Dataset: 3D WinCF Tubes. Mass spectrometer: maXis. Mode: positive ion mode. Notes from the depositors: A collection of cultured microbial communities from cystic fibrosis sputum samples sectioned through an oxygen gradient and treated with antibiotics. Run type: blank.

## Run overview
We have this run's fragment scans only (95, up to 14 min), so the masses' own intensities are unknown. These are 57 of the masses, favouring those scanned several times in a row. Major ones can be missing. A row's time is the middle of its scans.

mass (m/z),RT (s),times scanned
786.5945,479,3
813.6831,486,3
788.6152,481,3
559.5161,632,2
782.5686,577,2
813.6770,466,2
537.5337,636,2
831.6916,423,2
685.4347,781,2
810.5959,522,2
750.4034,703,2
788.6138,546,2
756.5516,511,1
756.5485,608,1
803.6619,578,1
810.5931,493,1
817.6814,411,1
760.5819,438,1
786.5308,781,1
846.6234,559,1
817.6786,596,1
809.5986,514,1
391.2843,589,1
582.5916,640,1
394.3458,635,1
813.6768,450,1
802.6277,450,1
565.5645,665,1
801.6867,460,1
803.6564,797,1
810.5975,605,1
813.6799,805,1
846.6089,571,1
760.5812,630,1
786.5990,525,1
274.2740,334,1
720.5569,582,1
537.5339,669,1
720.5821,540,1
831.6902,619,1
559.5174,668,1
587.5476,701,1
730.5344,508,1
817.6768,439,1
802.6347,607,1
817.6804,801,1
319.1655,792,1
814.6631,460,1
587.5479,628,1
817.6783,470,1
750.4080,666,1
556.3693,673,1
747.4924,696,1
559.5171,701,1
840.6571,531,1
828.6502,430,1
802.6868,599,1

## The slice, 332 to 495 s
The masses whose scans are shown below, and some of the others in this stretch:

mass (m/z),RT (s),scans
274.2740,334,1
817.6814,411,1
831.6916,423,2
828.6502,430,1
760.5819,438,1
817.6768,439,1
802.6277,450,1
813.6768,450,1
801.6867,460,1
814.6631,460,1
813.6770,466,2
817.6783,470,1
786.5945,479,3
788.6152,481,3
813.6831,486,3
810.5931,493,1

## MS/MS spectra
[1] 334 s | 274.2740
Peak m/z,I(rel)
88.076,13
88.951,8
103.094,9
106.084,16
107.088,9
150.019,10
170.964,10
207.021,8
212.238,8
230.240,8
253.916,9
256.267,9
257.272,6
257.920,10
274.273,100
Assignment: Best ion formula, uncertain: C16H36NO2+.

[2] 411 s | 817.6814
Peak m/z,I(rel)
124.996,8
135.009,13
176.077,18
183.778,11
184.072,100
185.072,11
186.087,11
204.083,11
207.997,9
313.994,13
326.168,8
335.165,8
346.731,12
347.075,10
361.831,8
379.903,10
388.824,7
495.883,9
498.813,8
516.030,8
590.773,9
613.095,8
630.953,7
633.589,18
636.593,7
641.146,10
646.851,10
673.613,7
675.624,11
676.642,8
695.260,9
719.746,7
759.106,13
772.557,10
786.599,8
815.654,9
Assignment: A weak lead: PC O-38:2, C46H90NO7P, [M+NH4]+. Confidence 0.57.
Peak assignments:
  124.996 C4HN2O3+
  636.593 C40H78NO4+

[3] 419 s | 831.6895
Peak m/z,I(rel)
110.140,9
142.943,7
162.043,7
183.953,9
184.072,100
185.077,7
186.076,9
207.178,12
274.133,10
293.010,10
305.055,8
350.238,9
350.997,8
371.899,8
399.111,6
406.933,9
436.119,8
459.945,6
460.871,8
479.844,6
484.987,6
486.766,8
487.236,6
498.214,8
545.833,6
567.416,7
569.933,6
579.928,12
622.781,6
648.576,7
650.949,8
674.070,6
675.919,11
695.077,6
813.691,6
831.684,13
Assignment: Likely the lipid SM 42:0;O4 (C47H97N2O8P, [M+H-H2O]+). A better scan would help confirm this. Confidence 0.70.
Peak assignments:
  567.416 C28H60N2O7P+
  831.684 C47H96N2O7P+ (precursor)

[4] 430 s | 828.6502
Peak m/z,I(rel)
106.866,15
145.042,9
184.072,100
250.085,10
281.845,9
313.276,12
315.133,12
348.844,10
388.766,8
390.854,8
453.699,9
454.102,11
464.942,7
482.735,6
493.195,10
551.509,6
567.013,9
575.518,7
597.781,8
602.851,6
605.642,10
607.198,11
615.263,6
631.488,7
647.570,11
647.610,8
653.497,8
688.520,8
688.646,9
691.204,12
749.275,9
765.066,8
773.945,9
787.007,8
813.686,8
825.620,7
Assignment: Best ion formula, uncertain: C47H91NO8P+. Confidence 0.57.
Peak assignments:
  315.133 C15H24O5P+
  688.520 C38H75NO7P+

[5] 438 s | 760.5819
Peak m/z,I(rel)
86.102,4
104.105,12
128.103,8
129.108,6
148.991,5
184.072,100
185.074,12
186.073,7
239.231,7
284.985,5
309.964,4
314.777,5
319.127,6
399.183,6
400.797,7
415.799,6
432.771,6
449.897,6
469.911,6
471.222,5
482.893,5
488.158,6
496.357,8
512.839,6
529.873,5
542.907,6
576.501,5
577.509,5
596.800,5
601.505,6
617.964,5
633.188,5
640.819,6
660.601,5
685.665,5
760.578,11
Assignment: Fragments are those of a phosphatidylcholine. Mass fits PC 34:1, C42H82NO8P, as [M+H]+.
Peak assignments:
  104.105 C5H14NO+
  319.127 C14H24O6P+
  660.601 C39H83NO4P+
  760.578 C42H83NO8P+ (precursor)

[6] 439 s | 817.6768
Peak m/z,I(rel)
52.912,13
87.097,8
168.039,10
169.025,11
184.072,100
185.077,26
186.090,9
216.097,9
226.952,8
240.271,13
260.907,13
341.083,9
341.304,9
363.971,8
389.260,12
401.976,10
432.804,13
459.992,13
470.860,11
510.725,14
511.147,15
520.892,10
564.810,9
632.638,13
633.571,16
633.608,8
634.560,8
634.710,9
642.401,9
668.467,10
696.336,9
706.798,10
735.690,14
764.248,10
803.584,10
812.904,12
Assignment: Best ion formula, uncertain: C46H94N2O7P+. A better scan would help confirm this.

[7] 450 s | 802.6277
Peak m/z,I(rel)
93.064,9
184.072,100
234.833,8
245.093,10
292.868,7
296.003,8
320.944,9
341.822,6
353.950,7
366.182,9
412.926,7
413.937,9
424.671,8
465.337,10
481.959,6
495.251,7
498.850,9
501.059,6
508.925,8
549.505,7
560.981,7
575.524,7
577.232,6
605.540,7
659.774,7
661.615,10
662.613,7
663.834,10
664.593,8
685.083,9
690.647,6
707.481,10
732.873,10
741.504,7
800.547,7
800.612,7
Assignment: Best ion formula, uncertain: C45H89NO8P+. Confidence 0.74.
Peak assignments:
  245.093 C11H18O4P+
  661.615 C43H81O4+
  662.613 C39H85NO4P+
  664.593 C38H83NO5P+

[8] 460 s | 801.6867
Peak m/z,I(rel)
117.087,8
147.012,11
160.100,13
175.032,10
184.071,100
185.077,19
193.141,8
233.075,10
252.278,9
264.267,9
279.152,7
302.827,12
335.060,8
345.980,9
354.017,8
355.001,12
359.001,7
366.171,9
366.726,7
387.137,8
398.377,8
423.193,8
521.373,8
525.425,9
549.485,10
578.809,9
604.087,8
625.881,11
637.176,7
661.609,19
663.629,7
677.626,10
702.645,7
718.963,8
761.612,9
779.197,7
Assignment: [M+H]+ of SM 41:1;O2, C46H93N2O6P (rule-based lipid annotation).
Peak assignments:
  264.267 C18H34N+
  398.377 C28H48N+
  521.373 C26H54N2O6P+
  677.626 C39H86N2O4P+

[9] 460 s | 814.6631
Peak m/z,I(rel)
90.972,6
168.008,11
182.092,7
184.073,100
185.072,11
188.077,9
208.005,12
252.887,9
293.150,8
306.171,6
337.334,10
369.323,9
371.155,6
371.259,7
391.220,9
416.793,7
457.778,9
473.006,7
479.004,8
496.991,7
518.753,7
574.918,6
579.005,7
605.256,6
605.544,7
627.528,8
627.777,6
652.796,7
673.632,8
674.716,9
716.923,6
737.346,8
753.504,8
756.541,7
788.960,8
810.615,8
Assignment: Best ion formula, uncertain: C47H93NO7P+. Another ion of the same compound would help confirm this. Confidence 0.64.
Peak assignments:
  182.092 C6H17NO3P+
  306.171 C17H24NO4+
  371.259 C24H35O3+
  674.716 C46H92NO+

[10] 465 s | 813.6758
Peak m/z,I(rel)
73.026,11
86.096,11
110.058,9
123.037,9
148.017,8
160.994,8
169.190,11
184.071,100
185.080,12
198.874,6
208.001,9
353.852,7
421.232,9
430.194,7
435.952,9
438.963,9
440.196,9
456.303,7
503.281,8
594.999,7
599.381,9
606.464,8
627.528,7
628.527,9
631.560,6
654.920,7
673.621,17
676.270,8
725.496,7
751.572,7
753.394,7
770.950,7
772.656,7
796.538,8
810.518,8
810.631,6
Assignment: Best ion formula, uncertain: C47H94N2O6P+. A better scan would help confirm this. Confidence 0.88.
Peak assignments:
  86.096 C5H12N+
  772.656 C45H91NO6P+

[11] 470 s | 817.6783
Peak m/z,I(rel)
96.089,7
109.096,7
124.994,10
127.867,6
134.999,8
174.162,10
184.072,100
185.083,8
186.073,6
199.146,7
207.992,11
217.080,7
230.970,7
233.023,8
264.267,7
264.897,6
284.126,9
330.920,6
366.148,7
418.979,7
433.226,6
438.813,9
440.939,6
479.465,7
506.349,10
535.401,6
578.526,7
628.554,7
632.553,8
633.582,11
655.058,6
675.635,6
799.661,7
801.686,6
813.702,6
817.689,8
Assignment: Best ion formula, uncertain: C46H94N2O7P+. Confidence 0.74.
Peak assignments:
  199.146 C15H19+
  264.267 C18H34N+
  578.526 C33H73NO4P+
  633.582 C41H77O4+
  799.661 C46H92N2O6P+

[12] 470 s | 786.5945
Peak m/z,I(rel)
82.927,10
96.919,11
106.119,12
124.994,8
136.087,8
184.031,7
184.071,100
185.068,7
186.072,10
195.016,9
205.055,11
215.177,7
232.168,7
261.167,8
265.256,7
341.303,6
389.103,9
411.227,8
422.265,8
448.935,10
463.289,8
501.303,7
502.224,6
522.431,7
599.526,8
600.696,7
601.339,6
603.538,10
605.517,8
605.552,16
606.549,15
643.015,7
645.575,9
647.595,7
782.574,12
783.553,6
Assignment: Best ion formula, uncertain: C44H85NO8P+. A better scan would help confirm this. Confidence 0.76.
Peak assignments:
  215.177 C16H23+
  232.168 C15H22NO+
  261.167 C13H25O5+
  341.303 C21H41O3+
  603.538 C39H71O4+
  605.552 C39H73O4+
  647.595 C42H79O4+

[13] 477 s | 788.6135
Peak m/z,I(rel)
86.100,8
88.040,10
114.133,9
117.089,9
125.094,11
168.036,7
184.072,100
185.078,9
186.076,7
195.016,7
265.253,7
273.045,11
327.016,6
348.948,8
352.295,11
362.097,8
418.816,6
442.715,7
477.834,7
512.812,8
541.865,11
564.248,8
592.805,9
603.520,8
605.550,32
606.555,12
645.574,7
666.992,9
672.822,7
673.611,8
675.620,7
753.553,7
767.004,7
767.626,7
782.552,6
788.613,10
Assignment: Level 3: PC 36:1 | C44H86NO8P | [M+H]+.
Peak assignments:
  88.040 C3H6NO2+
  125.094 C8H13O+
  265.253 C18H33O+
  352.295 C18H43NO3P+
  605.550 C39H73O4+
  788.613 C44H87NO8P+ (precursor)

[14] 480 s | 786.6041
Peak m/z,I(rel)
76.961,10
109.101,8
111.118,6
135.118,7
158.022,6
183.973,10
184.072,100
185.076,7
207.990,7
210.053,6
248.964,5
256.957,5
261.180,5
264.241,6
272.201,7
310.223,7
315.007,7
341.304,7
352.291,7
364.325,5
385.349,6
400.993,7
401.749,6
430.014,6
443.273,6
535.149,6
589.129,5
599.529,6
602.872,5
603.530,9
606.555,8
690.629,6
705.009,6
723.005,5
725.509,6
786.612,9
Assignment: [M+H]+ of PC 36:2, C44H84NO8P (rule-based lipid annotation). Sum composition; the individual chains are not resolved.
Peak assignments:
  109.101 C8H13+
  135.118 C10H15+
  272.201 C18H26NO+
  341.304 C21H41O3+
  385.349 C27H45O+
  443.273 C20H44O8P+

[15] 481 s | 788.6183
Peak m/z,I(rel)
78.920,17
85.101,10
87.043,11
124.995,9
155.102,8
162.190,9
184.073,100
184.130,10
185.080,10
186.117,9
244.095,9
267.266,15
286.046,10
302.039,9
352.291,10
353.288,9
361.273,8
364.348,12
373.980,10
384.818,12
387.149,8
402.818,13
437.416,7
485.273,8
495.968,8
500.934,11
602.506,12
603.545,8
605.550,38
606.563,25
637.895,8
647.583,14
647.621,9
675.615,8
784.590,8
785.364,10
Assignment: Level 3: PC 36:1 | C44H86NO8P | [M+H]+. Only the total of carbons and double bonds is known.
Peak assignments:
  85.101 C6H13+
  87.043 C4H7O2+
  185.080 C9H13O4+
  267.266 C18H35O+
  361.273 C23H37O3+
  605.550 C39H73O4+
  606.563 C42H72NO+

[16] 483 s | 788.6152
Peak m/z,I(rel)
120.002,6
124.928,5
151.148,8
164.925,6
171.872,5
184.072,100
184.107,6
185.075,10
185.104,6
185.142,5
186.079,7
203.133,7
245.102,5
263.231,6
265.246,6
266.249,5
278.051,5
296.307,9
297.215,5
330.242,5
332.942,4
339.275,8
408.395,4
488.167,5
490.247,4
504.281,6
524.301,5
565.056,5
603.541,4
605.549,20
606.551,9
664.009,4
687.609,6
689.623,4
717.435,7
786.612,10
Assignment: [M+H]+ of PC 36:1, C44H86NO8P (rule-based lipid annotation).
Peak assignments:
  151.148 C11H19+
  266.249 C17H32NO+
  330.242 C21H32NO2+
  605.549 C39H73O4+

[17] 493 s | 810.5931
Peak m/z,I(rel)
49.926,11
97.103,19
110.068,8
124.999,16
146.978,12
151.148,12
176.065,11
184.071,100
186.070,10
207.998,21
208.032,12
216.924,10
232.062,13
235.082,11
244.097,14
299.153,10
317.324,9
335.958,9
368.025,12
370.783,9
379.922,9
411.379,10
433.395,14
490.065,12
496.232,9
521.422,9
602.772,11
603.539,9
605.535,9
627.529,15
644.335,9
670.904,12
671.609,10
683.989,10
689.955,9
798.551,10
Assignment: A weak lead: PC 38:4, C46H84NO8P, [M+H]+. A better scan would help confirm this. Confidence 0.68.
Peak assignments:
  124.999 C2H6O4P+
  151.148 C11H19+
  244.097 C14H14NO3+
  411.379 C26H51O3+
  521.422 C32H57O5+

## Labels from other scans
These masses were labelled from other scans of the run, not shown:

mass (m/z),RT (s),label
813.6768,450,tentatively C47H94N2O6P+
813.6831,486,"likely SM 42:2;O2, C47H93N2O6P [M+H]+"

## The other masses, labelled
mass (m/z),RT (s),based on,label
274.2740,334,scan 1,tentatively C16H36NO2+
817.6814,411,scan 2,"tentatively PC O-38:2, C46H90NO7P [M+NH4]+"
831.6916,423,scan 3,"likely SM 42:0;O4, C47H97N2O8P [M+H-H2O]+"
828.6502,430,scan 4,tentatively C47H91NO8P+
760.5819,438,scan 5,"PC 34:1, C42H82NO8P [M+H]+"
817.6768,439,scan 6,tentatively C46H94N2O7P+
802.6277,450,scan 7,tentatively C45H89NO8P+
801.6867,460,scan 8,"SM 41:1;O2, C46H93N2O6P [M+H]+"
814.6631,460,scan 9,tentatively C47H93NO7P+
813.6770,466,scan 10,tentatively C47H94N2O6P+
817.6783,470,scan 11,tentatively C46H94N2O7P+
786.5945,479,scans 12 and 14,"PC 36:2, C44H84NO8P [M+H]+"
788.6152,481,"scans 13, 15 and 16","PC 36:1, C44H86NO8P [M+H]+"
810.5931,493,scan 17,"tentatively PC 38:4, C46H84NO8P [M+H]+"